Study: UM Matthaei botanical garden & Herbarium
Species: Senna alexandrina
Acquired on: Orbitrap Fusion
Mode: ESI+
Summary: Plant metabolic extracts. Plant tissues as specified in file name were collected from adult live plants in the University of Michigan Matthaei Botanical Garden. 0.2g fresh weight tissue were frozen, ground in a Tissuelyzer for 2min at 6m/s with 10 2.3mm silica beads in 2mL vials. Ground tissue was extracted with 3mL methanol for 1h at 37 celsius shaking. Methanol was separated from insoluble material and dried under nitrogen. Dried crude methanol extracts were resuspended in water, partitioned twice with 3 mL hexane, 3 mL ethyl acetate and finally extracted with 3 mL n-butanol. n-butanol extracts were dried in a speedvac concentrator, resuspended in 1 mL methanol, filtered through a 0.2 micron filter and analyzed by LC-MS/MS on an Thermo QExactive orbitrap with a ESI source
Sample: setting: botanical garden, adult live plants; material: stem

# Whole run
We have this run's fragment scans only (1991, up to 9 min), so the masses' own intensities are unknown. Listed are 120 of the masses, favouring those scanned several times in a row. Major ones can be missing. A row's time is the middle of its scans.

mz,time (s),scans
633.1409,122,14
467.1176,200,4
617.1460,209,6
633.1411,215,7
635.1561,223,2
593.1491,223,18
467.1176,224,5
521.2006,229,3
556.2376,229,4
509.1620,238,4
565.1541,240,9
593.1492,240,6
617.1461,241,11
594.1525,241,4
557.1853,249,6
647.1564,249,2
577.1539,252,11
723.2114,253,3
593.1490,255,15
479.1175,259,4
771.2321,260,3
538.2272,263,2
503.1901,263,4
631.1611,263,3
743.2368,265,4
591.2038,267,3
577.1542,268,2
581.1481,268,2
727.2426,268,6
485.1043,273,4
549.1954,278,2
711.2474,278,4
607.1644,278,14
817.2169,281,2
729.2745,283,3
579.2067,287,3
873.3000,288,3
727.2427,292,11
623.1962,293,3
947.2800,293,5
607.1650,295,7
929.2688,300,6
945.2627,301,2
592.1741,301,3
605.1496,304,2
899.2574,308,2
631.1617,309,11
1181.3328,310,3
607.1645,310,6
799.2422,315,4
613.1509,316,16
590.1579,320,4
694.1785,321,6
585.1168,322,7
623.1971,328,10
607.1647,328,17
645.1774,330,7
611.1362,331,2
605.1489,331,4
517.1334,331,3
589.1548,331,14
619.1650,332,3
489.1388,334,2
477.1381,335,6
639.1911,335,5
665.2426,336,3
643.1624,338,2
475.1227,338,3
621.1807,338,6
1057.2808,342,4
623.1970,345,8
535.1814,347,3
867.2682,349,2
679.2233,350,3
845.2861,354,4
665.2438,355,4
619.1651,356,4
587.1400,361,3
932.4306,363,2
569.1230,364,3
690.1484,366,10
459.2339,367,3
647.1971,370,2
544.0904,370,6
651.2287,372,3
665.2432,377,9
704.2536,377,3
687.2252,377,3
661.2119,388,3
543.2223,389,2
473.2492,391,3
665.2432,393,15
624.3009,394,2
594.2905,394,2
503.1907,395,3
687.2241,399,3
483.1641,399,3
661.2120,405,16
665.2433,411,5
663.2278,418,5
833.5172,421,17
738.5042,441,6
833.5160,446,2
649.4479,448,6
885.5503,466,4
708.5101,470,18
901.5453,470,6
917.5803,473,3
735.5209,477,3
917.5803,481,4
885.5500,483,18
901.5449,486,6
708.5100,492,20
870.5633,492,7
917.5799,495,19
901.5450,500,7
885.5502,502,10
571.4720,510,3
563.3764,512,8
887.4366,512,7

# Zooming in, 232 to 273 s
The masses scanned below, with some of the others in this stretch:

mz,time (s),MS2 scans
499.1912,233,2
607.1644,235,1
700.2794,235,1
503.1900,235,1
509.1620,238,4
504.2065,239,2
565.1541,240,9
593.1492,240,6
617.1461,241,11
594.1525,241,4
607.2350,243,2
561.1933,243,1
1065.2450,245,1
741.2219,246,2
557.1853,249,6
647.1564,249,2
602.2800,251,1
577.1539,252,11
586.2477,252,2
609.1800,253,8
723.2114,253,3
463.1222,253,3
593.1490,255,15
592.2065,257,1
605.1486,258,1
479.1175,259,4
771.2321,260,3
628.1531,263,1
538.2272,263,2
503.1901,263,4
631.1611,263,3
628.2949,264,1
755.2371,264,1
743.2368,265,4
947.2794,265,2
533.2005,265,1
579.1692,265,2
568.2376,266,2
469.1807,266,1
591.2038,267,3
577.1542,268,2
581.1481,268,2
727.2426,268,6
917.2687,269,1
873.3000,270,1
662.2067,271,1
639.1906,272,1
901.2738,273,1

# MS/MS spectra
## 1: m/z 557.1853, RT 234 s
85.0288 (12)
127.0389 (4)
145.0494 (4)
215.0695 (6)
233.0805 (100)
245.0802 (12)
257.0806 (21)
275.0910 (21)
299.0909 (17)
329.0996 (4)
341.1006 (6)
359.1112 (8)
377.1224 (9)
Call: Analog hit: Torachrysone 8-O-|A-D-glucoside | COc1cc(OC2OC(COC3OC(CO)C(O)C(O)C3O)C(O)C(O)C2O)c2c(O)c(C(C)=O)c(C)cc2c1 | [M+H]+ | delta -14.0157 | -CH2. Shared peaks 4, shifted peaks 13. Formula C25H32O14, [M+H]+. Most simply one CH2 fewer (demethylated form or lower homolog), position undetermined. The link is tentative.
Peaks:
- 85.0288 C4H5O2+
- 127.0389 C6H7O3+
- 145.0494 C6H9O4+
- 215.0695 C13H11O3+
- 233.0805 C13H13O4+
- 245.0802 C14H13O4+
- 257.0806 C15H13O4+
- 275.0910 C15H15O5+
- 299.0909 C17H15O5+
- 377.1224 C19H21O8+

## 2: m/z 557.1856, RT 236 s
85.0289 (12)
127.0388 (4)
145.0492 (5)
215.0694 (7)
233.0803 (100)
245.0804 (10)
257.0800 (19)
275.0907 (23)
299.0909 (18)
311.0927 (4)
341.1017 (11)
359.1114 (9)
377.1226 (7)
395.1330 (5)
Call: Ion C25H33O14+, likely [M+H]+ of C25H32O14; structure open. Class: Organooxygen compounds.
Peaks:
- 85.0289 C4H5O2+
- 145.0492 C6H9O4+
- 233.0803 C13H13O4+
- 245.0804 C14H13O4+
- 275.0907 C15H15O5+
- 299.0909 C17H15O5+
- 377.1226 C19H21O8+
- 395.1330 C19H23O9+
Structure candidates for C25H32O14 [M+H]+, most likely first:
- CC(=O)c1c(C)cc2cc(O)cc(OC3OC(COC4OC(CO)C(O)C(O)C4O)C(O)C(O)C3O)c2c1O (in silico) (9%)
- CC(=O)c1c(C)cc2cc(OC3OC(CO)C(O)C(O)C3O)cc(OC3OC(CO)C(O)C(O)C3O)c2c1O (8%)
- not listed (83%)

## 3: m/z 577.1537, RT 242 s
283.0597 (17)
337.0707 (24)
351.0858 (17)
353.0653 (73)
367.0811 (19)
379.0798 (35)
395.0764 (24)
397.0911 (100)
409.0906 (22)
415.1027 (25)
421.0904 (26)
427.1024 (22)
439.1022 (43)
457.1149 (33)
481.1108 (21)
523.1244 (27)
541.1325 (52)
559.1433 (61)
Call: Composition C27H29O14+; not identified further. Class: Flavonoids.
Peaks:
- 283.0597 C16H11O5+
- 337.0707 C19H13O6+
- 351.0858 C20H15O6+
- 353.0653 C19H13O7+
- 367.0811 C20H15O7+
- 395.0764 C21H15O8+
- 397.0911 C21H17O8+
- 415.1027 C21H19O9+
- 427.1024 C22H19O9+
- 439.1022 C23H19O9+
- 523.1244 C27H23O11+

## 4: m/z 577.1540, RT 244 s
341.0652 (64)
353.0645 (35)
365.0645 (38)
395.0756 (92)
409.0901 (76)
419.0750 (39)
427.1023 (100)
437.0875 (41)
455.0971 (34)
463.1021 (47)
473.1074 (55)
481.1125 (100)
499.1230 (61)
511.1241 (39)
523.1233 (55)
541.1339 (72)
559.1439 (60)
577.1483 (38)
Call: Composition C27H29O14+; not identified further.
Peaks:
- 341.0652 C18H13O7+
- 395.0756 C21H15O8+
- 427.1023 C22H19O9+
- 455.0971 C23H19O10+
- 463.1021 C25H19O9+
- 473.1074 C23H21O11+
- 481.1125 C25H21O10+
- 499.1230 C25H23O11+
- 511.1241 C26H23O11+
- 523.1233 C27H23O11+
- 541.1339 C27H25O12+
- 559.1439 C27H27O13+

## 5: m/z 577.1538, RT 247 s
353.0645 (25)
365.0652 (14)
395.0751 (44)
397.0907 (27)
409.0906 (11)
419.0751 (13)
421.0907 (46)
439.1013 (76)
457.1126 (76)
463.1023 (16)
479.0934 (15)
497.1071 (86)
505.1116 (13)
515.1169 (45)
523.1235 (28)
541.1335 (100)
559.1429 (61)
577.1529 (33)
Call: Composition C27H29O14+; not identified further. This scan alone may not settle the call.

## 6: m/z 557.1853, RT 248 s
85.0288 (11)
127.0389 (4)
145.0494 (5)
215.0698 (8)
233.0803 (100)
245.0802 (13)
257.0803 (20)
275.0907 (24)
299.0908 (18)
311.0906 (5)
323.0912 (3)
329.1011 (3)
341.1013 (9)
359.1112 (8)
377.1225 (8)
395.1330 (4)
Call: Ion C25H33O14+, likely [M+H]+ of C25H32O14; structure open. Class: Organooxygen compounds.
Peaks:
- 85.0288 C4H5O2+
- 145.0494 C6H9O4+
- 215.0698 C13H11O3+
- 233.0803 C13H13O4+
- 245.0802 C14H13O4+
- 257.0803 C15H13O4+
- 299.0908 C17H15O5+
- 377.1225 C19H21O8+
- 395.1330 C19H23O9+
Structure candidates for C25H32O14 [M+H]+, most likely first:
- CC(=O)c1c(C)cc2cc(O)cc(OC3OC(COC4OC(CO)C(O)C(O)C4O)C(O)C(O)C3O)c2c1O (in silico) (9%)
- CC(=O)c1c(C)cc2cc(OC3OC(CO)C(O)C(O)C3O)cc(OC3OC(CO)C(O)C(O)C3O)c2c1O (8%)
- not listed (83%)

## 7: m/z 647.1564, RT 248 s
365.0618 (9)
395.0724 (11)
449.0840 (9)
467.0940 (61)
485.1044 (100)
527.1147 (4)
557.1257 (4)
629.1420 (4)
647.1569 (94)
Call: Composition C28H32NaO16+; not identified further.

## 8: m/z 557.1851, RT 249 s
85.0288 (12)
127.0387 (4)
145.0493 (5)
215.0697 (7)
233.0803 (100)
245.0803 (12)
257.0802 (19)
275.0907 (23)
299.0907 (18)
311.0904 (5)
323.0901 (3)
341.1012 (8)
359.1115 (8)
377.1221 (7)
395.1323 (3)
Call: Ion C25H33O14+, likely [M+H]+ of C25H32O14; structure open. Class: Organooxygen compounds.
Peaks:
- 85.0288 C4H5O2+
- 145.0493 C6H9O4+
- 215.0697 C13H11O3+
- 233.0803 C13H13O4+
- 245.0803 C14H13O4+
- 257.0802 C15H13O4+
- 299.0907 C17H15O5+
Structure candidates for C25H32O14 [M+H]+, most likely first:
- CC(=O)c1c(C)cc2cc(O)cc(OC3OC(COC4OC(CO)C(O)C(O)C4O)C(O)C(O)C3O)c2c1O (in silico) (9%)
- CC(=O)c1c(C)cc2cc(OC3OC(CO)C(O)C(O)C3O)cc(OC3OC(CO)C(O)C(O)C3O)c2c1O (8%)
- not listed (83%)

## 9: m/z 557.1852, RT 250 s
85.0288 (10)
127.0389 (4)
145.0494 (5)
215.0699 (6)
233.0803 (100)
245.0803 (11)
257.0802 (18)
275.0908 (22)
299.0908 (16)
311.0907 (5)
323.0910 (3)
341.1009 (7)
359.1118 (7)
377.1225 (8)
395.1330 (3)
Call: Ion C25H33O14+, likely [M+H]+ of C25H32O14; structure open. Class: Organooxygen compounds.
Peaks:
- 85.0288 C4H5O2+
- 145.0494 C6H9O4+
- 215.0699 C13H11O3+
- 233.0803 C13H13O4+
- 245.0803 C14H13O4+
- 257.0802 C15H13O4+
- 275.0908 C15H15O5+
- 299.0908 C17H15O5+
- 377.1225 C19H21O8+
Structure candidates for C25H32O14 [M+H]+, most likely first:
- CC(=O)c1c(C)cc2cc(O)cc(OC3OC(COC4OC(CO)C(O)C(O)C4O)C(O)C(O)C3O)c2c1O (in silico) (9%)
- CC(=O)c1c(C)cc2cc(OC3OC(CO)C(O)C(O)C3O)cc(OC3OC(CO)C(O)C(O)C3O)c2c1O (8%)
- not listed (83%)

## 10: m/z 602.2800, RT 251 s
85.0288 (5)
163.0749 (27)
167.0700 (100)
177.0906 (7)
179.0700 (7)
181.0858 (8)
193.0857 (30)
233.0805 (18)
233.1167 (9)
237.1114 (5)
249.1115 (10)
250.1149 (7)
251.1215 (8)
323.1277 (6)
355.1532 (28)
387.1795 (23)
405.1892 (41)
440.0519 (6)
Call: [M+NH4]+ of C28H40O13; a weak lead is COc1cc(CC(CO)C(COC2OC(CO)C(O)C(O)C2O)Cc2cc(OC)c(O)c(OC)c2)cc(OC)c1O or something close to it. Class: Lignan glycosides.
Peaks:
- 85.0288 C4H5O2+
- 163.0749 C10H11O2+
- 167.0700 C9H11O3+
- 177.0906 C11H13O2+
- 179.0700 C10H11O3+
- 181.0858 C10H13O3+
- 193.0857 C11H13O3+
- 233.0805 C13H13O4+
- 233.1167 C14H17O3+
- 249.1115 C14H17O4+
- 323.1277 C20H19O4+
Structure candidates for C28H40O13 [M+NH4]+, most likely first:
- COc1cc(CC(CO)C(COC2OC(CO)C(O)C(O)C2O)Cc2cc(OC)c(O)c(OC)c2)cc(OC)c1O (23%)
- COCC(Cc1cc(OC)c(O)c(OC)c1)C(COC1OC(CO)C(O)C(O)C1O)Cc1cc(O)c(O)c(OC)c1 (4%)
- COc1cc(CC(CO)C(CO)Cc2cc(OC)c(OC3OC(CO)C(O)C(O)C3O)c(OC)c2)cc(OC)c1O (3%)
- not listed (70%)

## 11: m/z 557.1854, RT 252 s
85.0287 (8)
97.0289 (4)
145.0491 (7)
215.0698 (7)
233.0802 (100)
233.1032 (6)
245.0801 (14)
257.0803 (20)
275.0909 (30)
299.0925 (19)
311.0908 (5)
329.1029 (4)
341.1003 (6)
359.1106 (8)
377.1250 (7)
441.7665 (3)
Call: Ion C25H33O14+, likely [M+H]+ of C25H32O14; structure open. Class: Organooxygen compounds.
Peaks:
- 85.0287 C4H5O2+
- 145.0491 C6H9O4+
- 215.0698 C13H11O3+
- 233.0802 C13H13O4+
- 245.0801 C14H13O4+
- 257.0803 C15H13O4+
- 275.0909 C15H15O5+
- 299.0925 C17H15O5+
- 329.1029 C18H17O6+
Structure candidates for C25H32O14 [M+H]+, most likely first:
- CC(=O)c1c(C)cc2cc(O)cc(OC3OC(COC4OC(CO)C(O)C(O)C4O)C(O)C(O)C3O)c2c1O (in silico) (9%)
- CC(=O)c1c(C)cc2cc(OC3OC(CO)C(O)C(O)C3O)cc(OC3OC(CO)C(O)C(O)C3O)c2c1O (8%)
- not listed (83%)

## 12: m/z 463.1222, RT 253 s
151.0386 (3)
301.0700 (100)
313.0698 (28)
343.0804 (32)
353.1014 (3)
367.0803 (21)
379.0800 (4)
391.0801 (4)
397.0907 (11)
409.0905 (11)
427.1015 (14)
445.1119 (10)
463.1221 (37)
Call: Composition C22H23O11+; not identified further.
Peaks:
- 301.0700 C16H13O6+
- 427.1015 C22H19O9+
- 463.1221 precursor

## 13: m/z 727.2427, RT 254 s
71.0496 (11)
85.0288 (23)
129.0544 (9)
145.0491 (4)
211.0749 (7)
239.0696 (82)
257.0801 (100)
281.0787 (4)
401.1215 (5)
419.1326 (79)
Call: Ion C33H43O18+, likely [M+H]+ of C33H42O18; structure open.
Peaks:
- 71.0496 C4H7O+
- 85.0288 C4H5O2+
- 129.0544 C6H9O3+
- 211.0749 C14H11O2+
- 239.0696 C15H11O3+
- 257.0801 C15H13O4+

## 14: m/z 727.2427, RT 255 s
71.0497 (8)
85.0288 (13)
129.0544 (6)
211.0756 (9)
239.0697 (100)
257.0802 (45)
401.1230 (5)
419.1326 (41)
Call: Ion C33H43O18+, likely [M+H]+ of C33H42O18; structure open.
Peaks:
- 71.0497 C4H7O+
- 85.0288 C4H5O2+
- 129.0544 C6H9O3+
- 211.0756 C14H11O2+
- 239.0697 C15H11O3+
- 257.0802 C15H13O4+
- 401.1230 C21H21O8+

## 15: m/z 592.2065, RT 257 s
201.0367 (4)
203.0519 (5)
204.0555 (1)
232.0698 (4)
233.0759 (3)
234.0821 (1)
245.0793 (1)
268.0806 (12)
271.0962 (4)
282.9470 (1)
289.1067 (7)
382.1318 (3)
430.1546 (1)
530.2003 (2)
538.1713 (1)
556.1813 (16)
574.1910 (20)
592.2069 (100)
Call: Tentative composition C27H36NaO13+. What was isolated is the M+1 isotope of that ion.

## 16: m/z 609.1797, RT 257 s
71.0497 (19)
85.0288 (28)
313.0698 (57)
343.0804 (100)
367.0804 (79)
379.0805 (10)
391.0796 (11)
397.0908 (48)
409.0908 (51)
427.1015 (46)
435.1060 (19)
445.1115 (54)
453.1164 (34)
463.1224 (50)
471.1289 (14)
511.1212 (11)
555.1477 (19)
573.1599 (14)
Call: Composition C28H33O15+; not identified further.

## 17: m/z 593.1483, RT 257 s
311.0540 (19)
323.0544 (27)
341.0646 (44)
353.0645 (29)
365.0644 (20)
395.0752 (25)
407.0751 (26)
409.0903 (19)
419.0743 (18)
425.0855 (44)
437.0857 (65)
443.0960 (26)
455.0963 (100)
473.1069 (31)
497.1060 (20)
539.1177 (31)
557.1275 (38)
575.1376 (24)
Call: Ion C27H29O15+, likely [M+H]+ of C27H28O15; structure open.

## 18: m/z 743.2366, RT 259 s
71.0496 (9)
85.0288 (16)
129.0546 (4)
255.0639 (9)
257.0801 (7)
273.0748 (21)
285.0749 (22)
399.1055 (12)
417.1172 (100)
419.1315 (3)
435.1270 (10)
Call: Ion C33H43O19+, likely [M+H]+ of C33H42O19; structure open.
Peaks:
- 71.0496 C4H7O+
- 85.0288 C4H5O2+
- 129.0546 C6H9O3+
- 257.0801 C15H13O4+
- 417.1172 C21H21O9+

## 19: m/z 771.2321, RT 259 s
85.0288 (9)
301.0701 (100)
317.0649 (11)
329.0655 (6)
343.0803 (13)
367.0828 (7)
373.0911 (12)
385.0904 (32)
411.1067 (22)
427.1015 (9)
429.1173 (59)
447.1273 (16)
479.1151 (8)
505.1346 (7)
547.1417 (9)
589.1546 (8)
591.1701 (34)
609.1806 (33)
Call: Ion C34H43O20+, likely [M+H]+ of C34H42O20; structure open.
Peaks:
- 85.0288 C4H5O2+
- 301.0701 C16H13O6+
- 329.0655 C17H13O7+
- 373.0911 C19H17O8+
- 411.1067 C22H19O8+
- 429.1173 C22H21O9+
- 505.1346 C24H25O12+
- 589.1546 C28H29O14+
- 591.1701 C28H31O14+
- 609.1806 C28H33O15+

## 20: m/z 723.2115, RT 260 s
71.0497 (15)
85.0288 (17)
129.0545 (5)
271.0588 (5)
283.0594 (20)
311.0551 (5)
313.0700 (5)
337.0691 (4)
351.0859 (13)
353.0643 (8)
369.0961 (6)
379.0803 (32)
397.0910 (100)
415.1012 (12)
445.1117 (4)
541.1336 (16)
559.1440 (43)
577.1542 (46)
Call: Ion C33H39O18+, likely [M+H]+ of C33H38O18; structure open. Class: Flavonoids.
Peaks:
- 71.0497 C4H7O+
- 85.0288 C4H5O2+
- 129.0545 C6H9O3+
- 283.0594 C16H11O5+
- 311.0551 C17H11O6+
- 351.0859 C20H15O6+
- 397.0910 C21H17O8+
- 541.1336 C27H25O12+
- 559.1440 C27H27O13+
- 577.1542 C27H29O14+

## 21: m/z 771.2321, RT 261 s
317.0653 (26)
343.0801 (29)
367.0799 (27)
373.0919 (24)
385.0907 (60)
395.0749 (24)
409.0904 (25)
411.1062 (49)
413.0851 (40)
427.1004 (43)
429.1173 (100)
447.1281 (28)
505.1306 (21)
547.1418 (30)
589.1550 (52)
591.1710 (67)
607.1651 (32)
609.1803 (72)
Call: Ion C34H43O20+, likely [M+H]+ of C34H42O20; structure open.
Peaks:
- 317.0653 C16H13O7+
- 373.0919 C19H17O8+
- 429.1173 C22H21O9+
- 447.1281 C22H23O10+
- 589.1550 C28H29O14+
- 591.1710 C28H31O14+
- 607.1651 C28H31O15+
- 609.1803 C28H33O15+

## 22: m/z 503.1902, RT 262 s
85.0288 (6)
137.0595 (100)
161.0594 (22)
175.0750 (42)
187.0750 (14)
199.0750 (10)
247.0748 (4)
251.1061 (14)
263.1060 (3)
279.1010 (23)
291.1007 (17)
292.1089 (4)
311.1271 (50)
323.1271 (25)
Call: Composition C26H31O10+; not identified further.
Peaks:
- 85.0288 C4H5O2+
- 137.0595 C8H9O2+
- 161.0594 C10H9O2+
- 175.0750 C11H11O2+
- 187.0750 C12H11O2+
- 199.0750 C13H11O2+
- 251.1061 C17H15O2+
- 279.1010 C18H15O3+

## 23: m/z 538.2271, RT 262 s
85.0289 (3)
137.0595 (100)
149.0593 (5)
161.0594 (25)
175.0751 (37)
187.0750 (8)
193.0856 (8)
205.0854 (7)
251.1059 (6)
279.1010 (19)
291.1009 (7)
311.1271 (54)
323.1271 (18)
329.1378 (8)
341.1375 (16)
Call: [M+NH4]+, C26H32O11, COc1cc(C2Oc3c(OC)cc(C=CCO)cc3C2CO)ccc1OC1OC(CO)C(O)C(O)C1O, Dehydrodiconiferyl alcohol 4-O-beta-D-glucopyranoside [level 2] Isomers are not excluded. Compound class: Phenylpropanoids and polyketides / 2-arylbenzofuran flavonoids.
Peaks:
- 85.0289 C4H5O2+
- 137.0595 C8H9O2+
- 149.0593 C9H9O2+
- 161.0594 C10H9O2+
- 175.0751 C11H11O2+
- 187.0750 C12H11O2+
- 193.0856 C11H13O3+
- 205.0854 C12H13O3+
- 279.1010 C18H15O3+
- 311.1271 C19H19O4+
- 329.1378 C19H21O5+

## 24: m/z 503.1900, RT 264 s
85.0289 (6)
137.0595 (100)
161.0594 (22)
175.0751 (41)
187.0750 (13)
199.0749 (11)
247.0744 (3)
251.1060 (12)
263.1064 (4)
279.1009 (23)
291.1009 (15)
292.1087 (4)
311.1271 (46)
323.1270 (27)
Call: Elutes with scan 23, and the two masses fit one molecule, C26H32O11, as [M+NH4]+ there and [M+H-H2O]+ here. That would make the ion C26H31O10+.
Peaks:
- 85.0289 C4H5O2+
- 137.0595 C8H9O2+
- 161.0594 C10H9O2+
- 175.0751 C11H11O2+
- 187.0750 C12H11O2+
- 199.0749 C13H11O2+
- 251.1060 C17H15O2+
- 279.1009 C18H15O3+
- 291.1009 C19H15O3+

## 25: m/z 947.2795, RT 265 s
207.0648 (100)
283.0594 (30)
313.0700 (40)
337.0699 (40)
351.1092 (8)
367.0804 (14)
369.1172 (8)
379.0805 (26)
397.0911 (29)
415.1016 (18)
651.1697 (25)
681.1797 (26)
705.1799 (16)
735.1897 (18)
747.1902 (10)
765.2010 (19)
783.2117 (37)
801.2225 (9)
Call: Ion C44H51O23+, likely [M+H]+ of C44H50O23; structure open. Class: Flavonoids.
Peaks:
- 207.0648 C11H11O4+
- 283.0594 C16H11O5+
- 313.0700 C17H13O6+
- 379.0805 C21H15O7+
- 397.0911 C21H17O8+
- 415.1016 C21H19O9+
- 651.1697 C33H31O14+
- 783.2117 C38H39O18+
- 801.2225 C38H41O19+

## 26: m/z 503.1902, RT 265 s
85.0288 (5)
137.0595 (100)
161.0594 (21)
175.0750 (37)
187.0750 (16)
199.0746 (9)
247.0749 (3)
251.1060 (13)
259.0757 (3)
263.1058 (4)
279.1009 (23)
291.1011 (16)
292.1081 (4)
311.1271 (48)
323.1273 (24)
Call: Appears at about the same time as scan 23, and the two masses fit one molecule, C26H32O11, as [M+NH4]+ there and [M+H-H2O]+ here. So this ion is probably C26H31O10+.
Peaks:
- 85.0288 C4H5O2+
- 137.0595 C8H9O2+
- 161.0594 C10H9O2+
- 175.0750 C11H11O2+
- 187.0750 C12H11O2+
- 199.0746 C13H11O2+
- 251.1060 C17H15O2+
- 279.1009 C18H15O3+
- 291.1011 C19H15O3+
- 311.1271 C19H19O4+
- 323.1273 C20H19O4+

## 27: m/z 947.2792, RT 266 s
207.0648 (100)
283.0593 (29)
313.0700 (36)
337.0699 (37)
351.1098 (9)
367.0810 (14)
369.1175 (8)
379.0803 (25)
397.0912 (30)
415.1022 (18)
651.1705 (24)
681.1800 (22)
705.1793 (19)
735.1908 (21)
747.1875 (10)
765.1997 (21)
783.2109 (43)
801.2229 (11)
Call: Ion C44H51O23+, likely [M+H]+ of C44H50O23; structure open. Class: Flavonoids.
Peaks:
- 207.0648 C11H11O4+
- 313.0700 C17H13O6+
- 367.0810 C20H15O7+
- 369.1175 C17H21O9+
- 397.0912 C21H17O8+
- 415.1022 C21H19O9+
- 651.1705 C33H31O14+
- 735.1908 C37H35O16+
- 801.2229 C38H41O19+

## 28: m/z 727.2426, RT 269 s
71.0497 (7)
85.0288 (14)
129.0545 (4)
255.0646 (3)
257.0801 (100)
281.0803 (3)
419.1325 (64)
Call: Ion C33H43O18+, likely [M+H]+ of C33H42O18; structure open.
Peaks:
- 71.0497 C4H7O+
- 85.0288 C4H5O2+
- 129.0545 C6H9O3+
- 257.0801 C15H13O4+

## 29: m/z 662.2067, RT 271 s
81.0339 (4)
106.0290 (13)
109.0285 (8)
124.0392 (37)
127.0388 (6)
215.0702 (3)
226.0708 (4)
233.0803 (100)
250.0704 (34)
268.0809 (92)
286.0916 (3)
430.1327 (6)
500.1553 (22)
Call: Neutral losses: C6H10O5 to 500.1553. By mass alone: 127.0388 C6H7O3+, 124.0392 C6H6NO2+, 109.0285 C6H5O2+. No formula scored well. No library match.

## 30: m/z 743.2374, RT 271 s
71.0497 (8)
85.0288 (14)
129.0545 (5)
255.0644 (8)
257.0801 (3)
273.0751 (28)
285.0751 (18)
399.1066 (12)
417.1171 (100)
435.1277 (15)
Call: Ion C33H43O19+, likely [M+H]+ of C33H42O19; structure open.

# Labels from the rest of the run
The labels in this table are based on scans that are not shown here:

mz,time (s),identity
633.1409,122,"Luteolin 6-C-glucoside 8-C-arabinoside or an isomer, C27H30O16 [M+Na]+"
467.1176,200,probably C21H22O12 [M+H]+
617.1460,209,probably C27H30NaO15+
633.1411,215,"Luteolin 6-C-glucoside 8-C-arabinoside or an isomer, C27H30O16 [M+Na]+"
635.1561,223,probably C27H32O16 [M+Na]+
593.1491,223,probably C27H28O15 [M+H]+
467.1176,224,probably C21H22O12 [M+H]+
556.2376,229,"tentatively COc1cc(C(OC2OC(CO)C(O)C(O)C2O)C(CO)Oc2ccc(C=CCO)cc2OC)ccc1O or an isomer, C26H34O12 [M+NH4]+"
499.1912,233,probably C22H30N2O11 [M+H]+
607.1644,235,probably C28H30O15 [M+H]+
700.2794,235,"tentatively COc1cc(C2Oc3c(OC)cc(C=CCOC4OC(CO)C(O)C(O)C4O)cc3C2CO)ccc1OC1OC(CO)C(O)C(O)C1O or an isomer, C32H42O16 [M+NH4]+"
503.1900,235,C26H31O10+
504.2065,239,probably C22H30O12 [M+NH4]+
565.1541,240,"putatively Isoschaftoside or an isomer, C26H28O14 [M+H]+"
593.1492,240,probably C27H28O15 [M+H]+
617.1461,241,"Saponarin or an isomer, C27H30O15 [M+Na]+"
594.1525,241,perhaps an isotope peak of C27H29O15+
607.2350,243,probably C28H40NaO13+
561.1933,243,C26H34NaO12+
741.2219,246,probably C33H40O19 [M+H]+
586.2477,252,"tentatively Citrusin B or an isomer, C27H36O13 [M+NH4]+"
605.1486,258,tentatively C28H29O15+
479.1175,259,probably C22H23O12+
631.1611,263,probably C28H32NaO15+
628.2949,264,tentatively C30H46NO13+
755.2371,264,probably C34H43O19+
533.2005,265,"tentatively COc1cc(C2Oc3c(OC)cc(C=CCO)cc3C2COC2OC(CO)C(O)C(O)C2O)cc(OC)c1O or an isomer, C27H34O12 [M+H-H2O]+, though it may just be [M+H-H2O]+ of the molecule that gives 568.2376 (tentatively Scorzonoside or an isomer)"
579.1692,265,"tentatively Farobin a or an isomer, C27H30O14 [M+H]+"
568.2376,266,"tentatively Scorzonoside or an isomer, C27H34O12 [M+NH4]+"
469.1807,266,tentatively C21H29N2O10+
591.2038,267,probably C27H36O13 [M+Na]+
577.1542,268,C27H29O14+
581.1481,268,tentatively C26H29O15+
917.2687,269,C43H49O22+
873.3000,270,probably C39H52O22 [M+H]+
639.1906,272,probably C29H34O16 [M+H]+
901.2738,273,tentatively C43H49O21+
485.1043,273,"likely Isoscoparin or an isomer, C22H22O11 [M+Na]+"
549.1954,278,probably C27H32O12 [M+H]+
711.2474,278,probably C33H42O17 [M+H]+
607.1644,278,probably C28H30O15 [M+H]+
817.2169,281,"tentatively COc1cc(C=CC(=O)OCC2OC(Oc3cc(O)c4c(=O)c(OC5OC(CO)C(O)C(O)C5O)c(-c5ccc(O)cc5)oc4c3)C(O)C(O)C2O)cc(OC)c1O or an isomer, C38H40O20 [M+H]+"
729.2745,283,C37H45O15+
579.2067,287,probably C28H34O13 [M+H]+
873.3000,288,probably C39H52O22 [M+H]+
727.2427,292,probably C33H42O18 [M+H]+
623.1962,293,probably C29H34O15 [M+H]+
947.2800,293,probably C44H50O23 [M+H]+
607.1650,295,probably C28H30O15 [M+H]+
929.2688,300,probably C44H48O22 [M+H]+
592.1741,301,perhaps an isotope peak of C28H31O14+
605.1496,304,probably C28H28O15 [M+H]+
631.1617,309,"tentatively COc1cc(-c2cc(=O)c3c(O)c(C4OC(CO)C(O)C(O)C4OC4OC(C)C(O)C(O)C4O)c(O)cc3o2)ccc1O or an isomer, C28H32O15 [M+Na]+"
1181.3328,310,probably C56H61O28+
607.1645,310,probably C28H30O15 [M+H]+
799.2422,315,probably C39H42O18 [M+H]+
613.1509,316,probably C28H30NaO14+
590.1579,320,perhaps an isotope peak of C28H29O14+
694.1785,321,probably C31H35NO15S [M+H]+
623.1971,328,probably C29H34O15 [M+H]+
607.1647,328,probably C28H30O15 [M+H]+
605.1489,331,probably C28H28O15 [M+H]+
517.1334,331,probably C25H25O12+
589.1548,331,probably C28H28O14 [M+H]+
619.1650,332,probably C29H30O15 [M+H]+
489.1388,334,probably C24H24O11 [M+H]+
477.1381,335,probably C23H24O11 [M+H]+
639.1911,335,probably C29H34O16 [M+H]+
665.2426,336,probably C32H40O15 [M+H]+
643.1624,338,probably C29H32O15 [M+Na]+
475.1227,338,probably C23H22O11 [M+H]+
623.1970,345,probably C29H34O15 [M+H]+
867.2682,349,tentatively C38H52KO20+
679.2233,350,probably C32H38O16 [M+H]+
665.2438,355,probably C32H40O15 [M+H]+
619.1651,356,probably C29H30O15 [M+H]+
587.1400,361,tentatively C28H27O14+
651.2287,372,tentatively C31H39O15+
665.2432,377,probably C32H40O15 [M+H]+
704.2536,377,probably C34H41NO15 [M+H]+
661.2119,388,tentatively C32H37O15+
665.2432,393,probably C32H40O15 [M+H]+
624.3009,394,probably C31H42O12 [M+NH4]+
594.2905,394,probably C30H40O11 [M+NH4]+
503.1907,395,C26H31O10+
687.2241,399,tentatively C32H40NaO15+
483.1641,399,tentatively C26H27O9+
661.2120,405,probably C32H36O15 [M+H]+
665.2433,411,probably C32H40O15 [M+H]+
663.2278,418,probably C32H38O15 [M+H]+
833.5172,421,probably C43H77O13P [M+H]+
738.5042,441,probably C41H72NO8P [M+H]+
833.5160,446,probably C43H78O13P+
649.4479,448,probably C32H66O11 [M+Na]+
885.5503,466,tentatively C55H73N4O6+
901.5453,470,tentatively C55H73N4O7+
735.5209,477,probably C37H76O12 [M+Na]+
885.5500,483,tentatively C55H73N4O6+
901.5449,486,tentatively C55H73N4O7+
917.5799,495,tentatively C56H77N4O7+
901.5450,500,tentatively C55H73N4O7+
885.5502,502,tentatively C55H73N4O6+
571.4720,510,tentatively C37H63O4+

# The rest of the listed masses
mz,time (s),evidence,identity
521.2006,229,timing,probably [M+H-H2O]+ of the molecule that gives 556.2376 (C26H34O12)
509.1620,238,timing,probably [M+Na]+ of the molecule that gives 504.2065 (C22H30O12)
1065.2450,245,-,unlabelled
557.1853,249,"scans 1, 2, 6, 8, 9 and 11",probably C25H32O14 [M+H]+
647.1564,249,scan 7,probably C28H32NaO16+
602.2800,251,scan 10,"tentatively COc1cc(CC(CO)C(COC2OC(CO)C(O)C(O)C2O)Cc2cc(OC)c(O)c(OC)c2)cc(OC)c1O or an isomer, C28H40O13 [M+NH4]+"
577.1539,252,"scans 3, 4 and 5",C27H29O14+
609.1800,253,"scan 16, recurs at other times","probably C28H33O15+ (perhaps background, or a peak's tail)"
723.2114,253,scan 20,probably C33H38O18 [M+H]+
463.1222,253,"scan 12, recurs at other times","C22H23O11+ (perhaps background, or a peak's tail)"
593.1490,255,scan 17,probably C27H28O15 [M+H]+
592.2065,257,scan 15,perhaps an isotope peak of C27H36NaO13+
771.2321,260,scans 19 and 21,probably C34H42O20 [M+H]+
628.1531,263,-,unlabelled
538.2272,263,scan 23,"putatively Dehydrodiconiferyl alcohol 4-O-beta-D-glucopyranoside or an isomer, C26H32O11 [M+NH4]+"
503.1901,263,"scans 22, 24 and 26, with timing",probably [M+H-H2O]+ of the molecule that gives 538.2272 (C26H32O11)
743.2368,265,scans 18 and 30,probably C33H42O19 [M+H]+
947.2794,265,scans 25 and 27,probably C44H50O23 [M+H]+
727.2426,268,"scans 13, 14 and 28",probably C33H42O18 [M+H]+
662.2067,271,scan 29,unlabelled
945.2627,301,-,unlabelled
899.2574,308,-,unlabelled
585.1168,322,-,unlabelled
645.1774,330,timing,probably [M+Na]+ of the molecule that gives 623.1971 (C29H34O15)
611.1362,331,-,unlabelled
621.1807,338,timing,probably [M+H-H2O]+ of the molecule that gives 639.1911 (C29H34O16)
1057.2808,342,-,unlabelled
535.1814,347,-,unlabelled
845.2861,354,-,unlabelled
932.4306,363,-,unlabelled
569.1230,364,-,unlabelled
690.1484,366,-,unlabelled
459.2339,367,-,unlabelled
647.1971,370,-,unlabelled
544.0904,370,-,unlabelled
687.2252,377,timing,probably [M+Na]+ of the molecule that gives 665.2432 (C32H40O15)
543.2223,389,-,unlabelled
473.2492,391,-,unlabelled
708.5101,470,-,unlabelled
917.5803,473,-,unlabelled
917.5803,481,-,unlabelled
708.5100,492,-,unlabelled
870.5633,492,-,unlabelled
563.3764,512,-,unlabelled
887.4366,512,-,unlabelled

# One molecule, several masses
- At 229 s, 2 masses probably come from one molecule, tentatively COc1cc(C(OC2OC(CO)C(O)C(O)C2O)C(CO)Oc2ccc(C=CCO)cc2OC)ccc1O or an isomer (C26H34O12): 556.2376 [M+NH4]+ and 521.2006 [M+H-H2O]+.
- At 239 s, 2 masses probably come from one molecule, C22H30O12: 504.2065 [M+NH4]+ and 509.1620 [M+Na]+.
- At 263 s, 2 masses probably come from one molecule, putatively Dehydrodiconiferyl alcohol 4-O-beta-D-glucopyranoside or an isomer (C26H32O11): 538.2272 [M+NH4]+ and 503.1901 [M+H-H2O]+.
- At 328 s, 2 masses probably come from one molecule, C29H34O15: 623.1971 [M+H]+ and 645.1774 [M+Na]+.
- At 335 s, 2 masses probably come from one molecule, C29H34O16: 639.1911 [M+H]+ and 621.1807 [M+H-H2O]+.
- At 377 s, 2 masses probably come from one molecule, C32H40O15: 665.2432 [M+H]+ and 687.2252 [M+Na]+.